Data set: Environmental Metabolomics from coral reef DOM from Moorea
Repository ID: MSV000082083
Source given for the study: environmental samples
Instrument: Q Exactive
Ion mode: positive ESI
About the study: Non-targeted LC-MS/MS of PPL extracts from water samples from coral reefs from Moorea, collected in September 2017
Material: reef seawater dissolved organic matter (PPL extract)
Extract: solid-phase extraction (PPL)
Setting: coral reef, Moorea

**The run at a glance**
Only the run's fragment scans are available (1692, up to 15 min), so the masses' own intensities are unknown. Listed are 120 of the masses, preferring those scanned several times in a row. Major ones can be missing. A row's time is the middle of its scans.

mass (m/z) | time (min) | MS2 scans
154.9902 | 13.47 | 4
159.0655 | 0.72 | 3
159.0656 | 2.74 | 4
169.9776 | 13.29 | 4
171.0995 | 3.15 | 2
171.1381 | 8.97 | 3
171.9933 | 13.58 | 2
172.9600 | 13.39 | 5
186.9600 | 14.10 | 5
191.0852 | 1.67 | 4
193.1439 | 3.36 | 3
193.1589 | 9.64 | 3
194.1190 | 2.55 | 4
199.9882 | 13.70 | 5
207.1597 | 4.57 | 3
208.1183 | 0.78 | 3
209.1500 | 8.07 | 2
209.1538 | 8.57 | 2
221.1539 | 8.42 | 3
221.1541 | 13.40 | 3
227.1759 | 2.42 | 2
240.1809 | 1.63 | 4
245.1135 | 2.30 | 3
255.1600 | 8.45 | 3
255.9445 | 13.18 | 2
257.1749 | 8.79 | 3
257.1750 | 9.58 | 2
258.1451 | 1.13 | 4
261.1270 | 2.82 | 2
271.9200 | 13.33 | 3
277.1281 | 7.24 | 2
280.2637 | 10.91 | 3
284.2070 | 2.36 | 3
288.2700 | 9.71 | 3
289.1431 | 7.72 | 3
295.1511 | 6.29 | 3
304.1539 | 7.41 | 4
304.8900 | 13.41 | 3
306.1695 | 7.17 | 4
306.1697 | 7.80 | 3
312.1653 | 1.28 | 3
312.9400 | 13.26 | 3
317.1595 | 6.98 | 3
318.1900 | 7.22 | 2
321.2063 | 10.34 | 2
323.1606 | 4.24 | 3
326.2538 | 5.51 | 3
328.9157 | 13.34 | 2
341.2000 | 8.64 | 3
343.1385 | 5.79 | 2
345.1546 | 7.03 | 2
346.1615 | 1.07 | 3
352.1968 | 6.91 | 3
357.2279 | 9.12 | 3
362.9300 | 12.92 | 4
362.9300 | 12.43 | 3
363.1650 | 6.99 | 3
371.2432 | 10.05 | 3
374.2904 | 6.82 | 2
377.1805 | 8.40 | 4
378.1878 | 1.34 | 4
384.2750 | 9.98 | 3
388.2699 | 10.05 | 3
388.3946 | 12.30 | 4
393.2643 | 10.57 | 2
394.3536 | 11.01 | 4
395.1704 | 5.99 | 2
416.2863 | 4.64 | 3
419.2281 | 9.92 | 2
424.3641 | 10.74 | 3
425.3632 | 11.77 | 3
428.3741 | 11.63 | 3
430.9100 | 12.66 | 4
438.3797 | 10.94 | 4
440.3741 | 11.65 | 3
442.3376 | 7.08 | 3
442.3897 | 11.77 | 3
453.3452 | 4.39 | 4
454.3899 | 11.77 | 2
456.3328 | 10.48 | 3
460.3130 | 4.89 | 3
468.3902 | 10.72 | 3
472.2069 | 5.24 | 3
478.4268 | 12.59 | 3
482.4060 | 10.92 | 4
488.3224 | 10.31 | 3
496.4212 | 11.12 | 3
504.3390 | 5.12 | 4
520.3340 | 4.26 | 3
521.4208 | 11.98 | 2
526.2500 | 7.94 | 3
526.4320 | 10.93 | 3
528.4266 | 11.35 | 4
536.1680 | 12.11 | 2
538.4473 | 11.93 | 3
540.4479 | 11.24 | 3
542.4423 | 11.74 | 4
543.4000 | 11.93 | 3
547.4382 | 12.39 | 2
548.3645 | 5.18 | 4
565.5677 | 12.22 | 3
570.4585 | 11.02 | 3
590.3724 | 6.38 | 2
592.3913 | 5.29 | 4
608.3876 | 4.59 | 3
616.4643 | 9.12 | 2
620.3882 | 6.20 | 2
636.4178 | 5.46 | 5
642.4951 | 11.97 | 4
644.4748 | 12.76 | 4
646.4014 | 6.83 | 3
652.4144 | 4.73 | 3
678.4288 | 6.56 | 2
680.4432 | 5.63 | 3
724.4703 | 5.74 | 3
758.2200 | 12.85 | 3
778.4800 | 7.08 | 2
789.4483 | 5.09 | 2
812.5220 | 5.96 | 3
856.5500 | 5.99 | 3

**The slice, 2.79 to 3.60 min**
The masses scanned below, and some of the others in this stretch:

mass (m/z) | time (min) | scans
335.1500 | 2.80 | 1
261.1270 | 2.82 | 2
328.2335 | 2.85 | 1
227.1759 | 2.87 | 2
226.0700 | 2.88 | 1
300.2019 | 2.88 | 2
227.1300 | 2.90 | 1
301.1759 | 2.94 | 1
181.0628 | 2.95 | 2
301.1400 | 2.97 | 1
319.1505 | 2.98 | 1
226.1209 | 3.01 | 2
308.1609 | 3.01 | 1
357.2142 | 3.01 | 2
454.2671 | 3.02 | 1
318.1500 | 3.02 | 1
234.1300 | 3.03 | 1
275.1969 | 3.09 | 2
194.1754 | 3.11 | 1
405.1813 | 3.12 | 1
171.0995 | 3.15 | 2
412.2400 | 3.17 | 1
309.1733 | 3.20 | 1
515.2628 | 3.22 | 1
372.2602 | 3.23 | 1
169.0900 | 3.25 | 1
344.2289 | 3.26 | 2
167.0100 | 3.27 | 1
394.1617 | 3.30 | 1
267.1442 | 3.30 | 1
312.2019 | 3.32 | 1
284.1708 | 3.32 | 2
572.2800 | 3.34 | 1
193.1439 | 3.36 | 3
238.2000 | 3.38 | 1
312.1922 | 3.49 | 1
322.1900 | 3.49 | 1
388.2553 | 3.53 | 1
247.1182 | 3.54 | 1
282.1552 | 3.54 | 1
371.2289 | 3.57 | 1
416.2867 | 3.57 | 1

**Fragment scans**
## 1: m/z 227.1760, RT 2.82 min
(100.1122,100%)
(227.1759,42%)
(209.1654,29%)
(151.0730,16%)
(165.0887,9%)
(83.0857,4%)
Peaks explained: 209.1654 C12H21N2O+, 100.1122 C6H14N+. Ion formula C12H23N2O2+; adduct and structure open.

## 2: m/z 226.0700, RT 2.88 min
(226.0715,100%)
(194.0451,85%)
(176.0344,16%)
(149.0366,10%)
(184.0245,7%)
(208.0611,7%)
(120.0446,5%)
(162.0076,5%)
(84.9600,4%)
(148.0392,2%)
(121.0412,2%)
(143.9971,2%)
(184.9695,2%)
Peaks explained: 208.0611 C10H10NO4+, 194.0451 C9H8NO4+, 184.0245 C7H6NO5+, 176.0344 C9H6NO3+, 120.0446 C7H6NO+. Likely formula C10H11NO5 ([M+H]+, ion C10H12NO5+).

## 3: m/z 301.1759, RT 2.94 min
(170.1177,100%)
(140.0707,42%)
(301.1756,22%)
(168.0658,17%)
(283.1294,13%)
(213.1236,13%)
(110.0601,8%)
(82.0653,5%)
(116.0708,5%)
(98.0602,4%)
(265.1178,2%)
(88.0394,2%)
Tentative formulas, best first: C14H25N2O5+ 0.65. If right, neutral C14H24N2O5, [M+H]+. Assuming C14H25N2O5+: fragments: 213.1236 C10H17N2O3+, 170.1177 C9H16NO2+, 168.0658 C8H10NO3+, 140.0707 C7H10NO2+.

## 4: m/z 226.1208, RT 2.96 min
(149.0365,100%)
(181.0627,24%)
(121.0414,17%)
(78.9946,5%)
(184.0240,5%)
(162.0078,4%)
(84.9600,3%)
Losses from the precursor: C2H7N to 181.0627. Tentative formulas, best first: C8H21NO4P+ 0.37.

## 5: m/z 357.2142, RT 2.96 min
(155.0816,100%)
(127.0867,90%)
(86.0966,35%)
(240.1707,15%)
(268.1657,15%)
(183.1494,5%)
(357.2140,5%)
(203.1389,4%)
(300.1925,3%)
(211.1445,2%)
Fragment formulas: 268.1657 C13H22N3O3+, 240.1707 C12H22N3O2+, 183.1494 C10H19N2O+, 155.0816 C7H11N2O2+, 127.0867 C6H11N2O+, 86.0966 C5H12N+. Likely formula C16H28N4O5 ([M+H]+, ion C16H29N4O5+). Class: Polypeptides.
Ranked candidates for C16H28N4O5 [M+H]+:
- CC(C)CC(NC(=O)C1CCCN1C(=O)CN)C(=O)NC(C)C(=O)O (in silico) 0.08
- CCC(C)C(NC(=O)C1CCCN1C(=O)CN)C(=O)NC(C)C(=O)O (in silico) 0.03
- other 0.89

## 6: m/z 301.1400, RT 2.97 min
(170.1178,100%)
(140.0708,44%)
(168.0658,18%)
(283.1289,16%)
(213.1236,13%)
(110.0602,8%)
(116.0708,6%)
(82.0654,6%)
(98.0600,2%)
Assigned ions: 170.1178 C9H16NO2+, 168.0658 C8H10NO3+, 140.0708 C7H10NO2+. Ion formula C13H21N2O6+; adduct and structure open.

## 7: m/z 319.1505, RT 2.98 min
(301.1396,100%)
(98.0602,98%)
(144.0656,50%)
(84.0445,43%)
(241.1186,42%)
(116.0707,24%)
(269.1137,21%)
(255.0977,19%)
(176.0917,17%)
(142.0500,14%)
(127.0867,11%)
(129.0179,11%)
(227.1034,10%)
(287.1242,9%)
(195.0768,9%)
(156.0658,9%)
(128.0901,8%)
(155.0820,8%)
Fragment formulas: 301.1396 C13H21N2O6+, 144.0656 C6H10NO3+, 98.0602 C5H8NO+, 84.0445 C4H6NO+. Likely formula C13H22N2O7 ([M+H]+, ion C13H23N2O7+). Class: Carboxylic acids and derivatives.
Ranked candidates for C13H22N2O7 [M+H]+:
- COC(=O)CCC(N)C(=O)NC(CCC(=O)OC)C(=O)OC 0.27
- COC(=O)CCC(NC(=O)CCC(N)C(=O)OC)C(=O)OC 0.06
- other 0.67

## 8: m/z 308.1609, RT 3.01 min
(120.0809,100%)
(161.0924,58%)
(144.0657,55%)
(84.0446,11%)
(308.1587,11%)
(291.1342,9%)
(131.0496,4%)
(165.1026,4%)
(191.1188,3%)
Peaks explained: 161.0924 C6H13N2O3+, 144.0657 C6H10NO3+, 120.0809 C8H10N+. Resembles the [M+H]+ spectrum of Phe-Gln (NC(=O)CCC(NC(=O)C(N)Cc1ccccc1)C(=O)O, m/z 294.1448); the precursor differs by +CH2. Likely C15H21N3O4, observed as [M+H]+. Reads as one more CH2 (methylated form or homolog). The formula is firmer than the structure.

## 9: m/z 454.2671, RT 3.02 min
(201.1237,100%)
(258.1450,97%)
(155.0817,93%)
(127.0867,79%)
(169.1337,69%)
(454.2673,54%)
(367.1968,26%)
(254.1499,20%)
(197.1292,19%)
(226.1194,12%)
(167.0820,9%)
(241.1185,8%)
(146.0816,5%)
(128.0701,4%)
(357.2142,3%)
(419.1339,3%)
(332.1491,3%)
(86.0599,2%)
Fragment formulas: 258.1450 C11H20N3O4+, 201.1237 C9H17N2O3+. Likely formula C21H35N5O6 ([M+H]+, ion C21H36N5O6+).

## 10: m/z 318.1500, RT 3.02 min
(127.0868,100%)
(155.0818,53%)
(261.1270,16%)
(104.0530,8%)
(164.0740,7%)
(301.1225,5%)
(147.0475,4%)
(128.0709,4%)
Assigned product ions: 301.1225 C13H21N2O4S+, 261.1270 C11H21N2O3S+, 164.0740 C6H14NO2S+, 155.0818 C7H11N2O2+, 127.0868 C6H11N2O+, 104.0530 C4H10NS+. Tentative composition C13H24N3O4S+.
Ranked candidates for C13H23N3O4S [M+H]+:
- COC(=O)C(CCSC)NC(=O)C1CCCN1C(=O)CN (in silico) 0.11
- other 0.89

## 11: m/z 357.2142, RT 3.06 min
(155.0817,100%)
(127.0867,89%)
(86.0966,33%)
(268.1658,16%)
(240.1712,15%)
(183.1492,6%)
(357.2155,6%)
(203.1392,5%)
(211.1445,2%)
Assigned ions: 268.1658 C13H22N3O3+, 155.0817 C7H11N2O2+, 127.0867 C6H11N2O+, 86.0966 C5H12N+. Likely formula C16H28N4O5 ([M+H]+, ion C16H29N4O5+). Class: Polypeptides.
Ranked candidates for C16H28N4O5 [M+H]+:
- CC(C)CC(NC(=O)C1CCCN1C(=O)CN)C(=O)NC(C)C(=O)O (in silico) 0.08
- CCC(C)C(NC(=O)C1CCCN1C(=O)CN)C(=O)NC(C)C(=O)O (in silico) 0.03
- other 0.89

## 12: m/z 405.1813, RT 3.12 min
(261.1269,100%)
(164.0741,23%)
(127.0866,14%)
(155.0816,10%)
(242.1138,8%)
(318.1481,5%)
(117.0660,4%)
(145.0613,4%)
Tentative formulas, best first: C16H29N4O6S+ 0.13.

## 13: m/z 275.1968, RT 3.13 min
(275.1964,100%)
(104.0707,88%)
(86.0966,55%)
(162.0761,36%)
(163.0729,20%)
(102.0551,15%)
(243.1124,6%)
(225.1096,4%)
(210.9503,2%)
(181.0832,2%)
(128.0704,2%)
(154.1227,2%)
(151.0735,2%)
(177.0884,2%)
Assigned product ions: 162.0761 C6H12NO4+, 104.0707 C4H10NO2+, 102.0551 C4H8NO2+, 86.0966 C5H12N+. Tentative composition C13H27N2O4+.

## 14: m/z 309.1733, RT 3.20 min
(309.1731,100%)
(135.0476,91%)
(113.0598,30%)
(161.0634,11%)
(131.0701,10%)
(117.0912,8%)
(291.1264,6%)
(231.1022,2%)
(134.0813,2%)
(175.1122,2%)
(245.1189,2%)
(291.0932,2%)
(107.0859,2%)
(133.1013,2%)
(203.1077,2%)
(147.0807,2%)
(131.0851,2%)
Assigned ions: 135.0476 C5H11O2S+, 113.0598 C6H9O2+. Tentative composition C14H29O5S+.

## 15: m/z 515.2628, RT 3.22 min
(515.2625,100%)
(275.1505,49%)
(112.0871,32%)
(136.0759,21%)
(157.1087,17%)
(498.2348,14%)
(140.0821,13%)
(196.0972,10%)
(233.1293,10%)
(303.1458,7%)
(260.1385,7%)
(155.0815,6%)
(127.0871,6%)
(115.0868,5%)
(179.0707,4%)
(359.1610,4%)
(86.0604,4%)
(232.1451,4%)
Assigned product ions: 498.2348 C25H32N5O6+, 157.1087 C6H13N4O+, 136.0759 C8H10NO+, 112.0871 C5H10N3+. Likely formula C25H34N6O6 ([M+H]+, ion C25H35N6O6+). Class: Polypeptides.
Ranked candidates for C25H34N6O6 [M+H]+:
- COC(=O)C(Cc1ccc(O)cc1)NC(=O)C(Cc1ccc(O)cc1)NC(=O)C(N)CCCN=C(N)N (in silico) 0.10
- other 0.90

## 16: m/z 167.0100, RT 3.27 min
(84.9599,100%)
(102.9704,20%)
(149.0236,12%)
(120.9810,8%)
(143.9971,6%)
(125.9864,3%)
Reads as calcium adduct ion (CaC3H8N2O2Na+).

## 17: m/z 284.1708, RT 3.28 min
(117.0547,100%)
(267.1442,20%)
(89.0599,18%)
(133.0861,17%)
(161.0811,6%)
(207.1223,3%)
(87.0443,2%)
Losses from the precursor: NH3 to 267.1442. Fragments: 267.1442 C11H23O7+, 133.0861 C6H13O3+, 117.0547 C5H9O3+, 89.0599 C4H9O2+. [M+NH4]+ of C11H22O7; best candidate, uncertain: COC(=O)COCCOCCOCCOCCO. Class: Carboxylic acids and derivatives.
Ranked candidates for C11H22O7 [M+NH4]+:
- COC(=O)COCCOCCOCCOCCO 0.69
- other 0.31

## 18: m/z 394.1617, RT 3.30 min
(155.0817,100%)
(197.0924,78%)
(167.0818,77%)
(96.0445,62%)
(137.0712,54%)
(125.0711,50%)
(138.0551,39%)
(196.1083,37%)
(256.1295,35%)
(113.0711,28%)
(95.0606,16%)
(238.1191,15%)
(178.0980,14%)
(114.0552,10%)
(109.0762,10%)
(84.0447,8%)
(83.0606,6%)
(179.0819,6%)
Assigned product ions: 197.0924 C9H13N2O3+, 155.0817 C7H11N2O2+. Tentative composition C18H24N3O7+.

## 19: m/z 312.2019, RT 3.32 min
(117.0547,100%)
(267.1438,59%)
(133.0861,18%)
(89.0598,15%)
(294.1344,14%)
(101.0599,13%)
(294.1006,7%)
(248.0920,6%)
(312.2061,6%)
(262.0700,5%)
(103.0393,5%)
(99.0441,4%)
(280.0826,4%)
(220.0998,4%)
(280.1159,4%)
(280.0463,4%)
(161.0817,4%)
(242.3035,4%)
Losses from the precursor: C2H7N to 267.1438. Fragments: 267.1438 C11H23O7+, 133.0861 C6H13O3+, 117.0547 C5H9O3+. Likely formula C13H26O7 ([M+NH4]+, ion C13H30NO7+).
Ranked candidates for C13H26O7 [M+NH4]+:
- CCOCCOCCOCCOCCOCC(=O)OC 0.08
- CCOC(=O)CCOCCOCCOCCOCCO 0.07
- other 0.85

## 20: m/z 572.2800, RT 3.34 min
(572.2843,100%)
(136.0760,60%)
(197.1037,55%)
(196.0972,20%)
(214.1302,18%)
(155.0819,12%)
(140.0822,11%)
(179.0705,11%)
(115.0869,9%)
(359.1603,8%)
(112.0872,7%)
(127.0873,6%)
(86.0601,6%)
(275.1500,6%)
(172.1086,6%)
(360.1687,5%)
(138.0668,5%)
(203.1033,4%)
Small ions: 127.0873 C6H11N2O+, 115.0869 C5H11N2O+, 86.0601 C4H8NO+.

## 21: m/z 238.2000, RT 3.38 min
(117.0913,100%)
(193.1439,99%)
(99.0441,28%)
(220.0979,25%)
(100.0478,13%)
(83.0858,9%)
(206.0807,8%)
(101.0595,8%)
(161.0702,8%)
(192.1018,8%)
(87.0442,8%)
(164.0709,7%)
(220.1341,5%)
Tentative composition C11H28NO4+. This scan alone may not settle the call.

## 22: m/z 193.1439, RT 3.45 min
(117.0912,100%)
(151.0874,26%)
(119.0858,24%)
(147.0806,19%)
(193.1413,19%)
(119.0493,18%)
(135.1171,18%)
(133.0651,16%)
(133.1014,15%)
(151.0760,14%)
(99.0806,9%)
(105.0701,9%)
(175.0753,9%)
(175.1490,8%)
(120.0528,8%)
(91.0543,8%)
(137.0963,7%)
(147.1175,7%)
Peaks explained: 117.0912 C6H13O2+, 99.0806 C6H11O+. Likely formula C9H20O4 ([M+H]+, ion C9H21O4+).

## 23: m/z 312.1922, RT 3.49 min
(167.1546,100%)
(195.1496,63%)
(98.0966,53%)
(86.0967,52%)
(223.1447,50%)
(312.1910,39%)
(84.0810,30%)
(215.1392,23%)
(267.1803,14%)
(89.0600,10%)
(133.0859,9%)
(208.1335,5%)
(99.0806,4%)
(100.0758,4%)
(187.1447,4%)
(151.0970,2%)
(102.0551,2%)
Small ions: 167.1546 C10H19N2+, 98.0966 C6H12N+, 89.0600 C4H9O2+, 86.0967 C5H12N+, 84.0810 C5H10N+. Tentative formulas, best first: C15H26N3O4+ 0.39.

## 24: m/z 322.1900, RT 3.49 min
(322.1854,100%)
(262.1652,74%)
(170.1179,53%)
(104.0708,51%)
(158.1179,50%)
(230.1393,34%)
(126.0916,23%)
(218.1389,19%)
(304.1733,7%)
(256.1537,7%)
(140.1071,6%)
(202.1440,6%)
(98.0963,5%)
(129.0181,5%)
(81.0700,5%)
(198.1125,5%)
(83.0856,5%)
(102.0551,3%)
Small ions: 104.0708 C4H10NO2+, 98.0963 C6H12N+, 83.0856 C6H11+, 81.0700 C6H9+.

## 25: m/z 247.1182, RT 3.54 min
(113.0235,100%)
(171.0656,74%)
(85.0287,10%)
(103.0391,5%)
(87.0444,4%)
Tentative composition C11H19O6+. Possibly formed in the source.

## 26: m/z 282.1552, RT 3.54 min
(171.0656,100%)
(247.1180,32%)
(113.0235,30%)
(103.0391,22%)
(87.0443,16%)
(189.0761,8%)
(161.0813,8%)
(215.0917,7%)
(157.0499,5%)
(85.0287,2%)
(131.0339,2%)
Losses from the precursor: H2O + NH3 to 247.1180. Assigned product ions: 247.1180 C11H19O6+, 171.0656 C8H11O4+, 113.0235 C5H5O3+, 103.0391 C4H7O3+. Likely formula C11H20O7 ([M+NH4]+, ion C11H24NO7+).

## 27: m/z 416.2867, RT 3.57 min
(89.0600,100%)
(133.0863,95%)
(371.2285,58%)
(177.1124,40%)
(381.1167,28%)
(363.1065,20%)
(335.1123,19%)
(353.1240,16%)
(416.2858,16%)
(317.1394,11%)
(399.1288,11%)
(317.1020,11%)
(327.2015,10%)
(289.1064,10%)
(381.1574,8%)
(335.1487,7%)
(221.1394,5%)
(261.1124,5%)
Losses from the precursor: C2H7N to 371.2285. Likely formula C18H38O9 ([M+NH4]+, ion C18H42NO9+). Class: Organooxygen compounds. This scan alone may not settle the call.
Ranked candidates for C18H38O9 [M+NH4]+:
- 3,6,9,12,15,18,21,24-octaoxahexacosan-1-ol, CCOCCOCCOCCOCCOCCOCCOCCOCCO 0.30
- other 0.70

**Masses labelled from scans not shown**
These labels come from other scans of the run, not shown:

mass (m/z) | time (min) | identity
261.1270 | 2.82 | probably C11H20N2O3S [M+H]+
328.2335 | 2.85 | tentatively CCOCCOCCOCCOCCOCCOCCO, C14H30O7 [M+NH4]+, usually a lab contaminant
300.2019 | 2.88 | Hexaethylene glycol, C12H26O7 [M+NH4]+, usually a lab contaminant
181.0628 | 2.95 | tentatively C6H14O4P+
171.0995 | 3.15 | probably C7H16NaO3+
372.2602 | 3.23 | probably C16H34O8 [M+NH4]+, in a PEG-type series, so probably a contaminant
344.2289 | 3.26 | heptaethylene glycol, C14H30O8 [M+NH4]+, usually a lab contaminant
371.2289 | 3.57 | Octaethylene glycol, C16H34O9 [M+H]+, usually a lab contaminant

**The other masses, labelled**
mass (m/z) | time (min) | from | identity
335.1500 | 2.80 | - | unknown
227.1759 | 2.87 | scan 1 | C12H23N2O2+
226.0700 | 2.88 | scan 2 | probably C10H11NO5 [M+H]+
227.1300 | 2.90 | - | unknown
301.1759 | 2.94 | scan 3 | unknown
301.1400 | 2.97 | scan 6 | C13H21N2O6+
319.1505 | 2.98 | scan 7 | probably C13H22N2O7 [M+H]+
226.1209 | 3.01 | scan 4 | unknown
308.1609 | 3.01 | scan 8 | probably C15H21N3O4 [M+H]+
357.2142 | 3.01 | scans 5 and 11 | probably C16H28N4O5 [M+H]+
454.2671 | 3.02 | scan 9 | probably C21H35N5O6 [M+H]+
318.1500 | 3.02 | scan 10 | tentatively C13H24N3O4S+
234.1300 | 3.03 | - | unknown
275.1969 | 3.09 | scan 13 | tentatively C13H27N2O4+
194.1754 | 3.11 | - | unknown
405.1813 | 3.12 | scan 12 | unknown
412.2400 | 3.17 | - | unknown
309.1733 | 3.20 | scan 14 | tentatively C14H29O5S+
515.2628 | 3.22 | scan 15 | probably C25H34N6O6 [M+H]+
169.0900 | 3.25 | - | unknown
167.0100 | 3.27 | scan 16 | probably a calcium adduct ion
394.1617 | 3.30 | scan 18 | tentatively C18H24N3O7+
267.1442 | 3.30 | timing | probably [M+H]+ of the molecule that gives 284.1708 (tentatively COC(=O)COCCOCCOCCOCCO), usually a lab contaminant
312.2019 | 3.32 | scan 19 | probably C13H26O7 [M+NH4]+
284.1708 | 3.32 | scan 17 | tentatively COC(=O)COCCOCCOCCOCCO, C11H22O7 [M+NH4]+, usually a lab contaminant
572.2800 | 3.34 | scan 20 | unknown
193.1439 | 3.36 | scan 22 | probably C9H20O4 [M+H]+
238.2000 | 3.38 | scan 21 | tentatively C11H28NO4+
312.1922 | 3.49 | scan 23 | unknown
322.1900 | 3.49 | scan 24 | unknown
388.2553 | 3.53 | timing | probably [M+NH4]+ of the molecule that gives 371.2289 (Octaethylene glycol), usually a lab contaminant
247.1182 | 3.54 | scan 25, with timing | probably [M+H-H2O]+ of the molecule that gives 282.1552 (C11H20O7)
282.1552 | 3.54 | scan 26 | probably C11H20O7 [M+NH4]+
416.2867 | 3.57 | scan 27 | probably C18H38O9 [M+NH4]+, in a PEG-type series, so probably a contaminant

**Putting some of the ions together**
- At 3.32 min, 2 masses probably come from one molecule, tentatively COC(=O)COCCOCCOCCOCCO (C11H22O7), usually a lab contaminant: 284.1708 [M+NH4]+ and 267.1442 [M+H]+.
- At 3.54 min, 2 masses probably come from one molecule, C11H20O7: 282.1552 [M+NH4]+ and 247.1182 [M+H-H2O]+.
- At 3.57 min, 2 masses probably come from one molecule, Octaethylene glycol (C16H34O9), usually a lab contaminant: 371.2289 [M+H]+ and 388.2553 [M+NH4]+.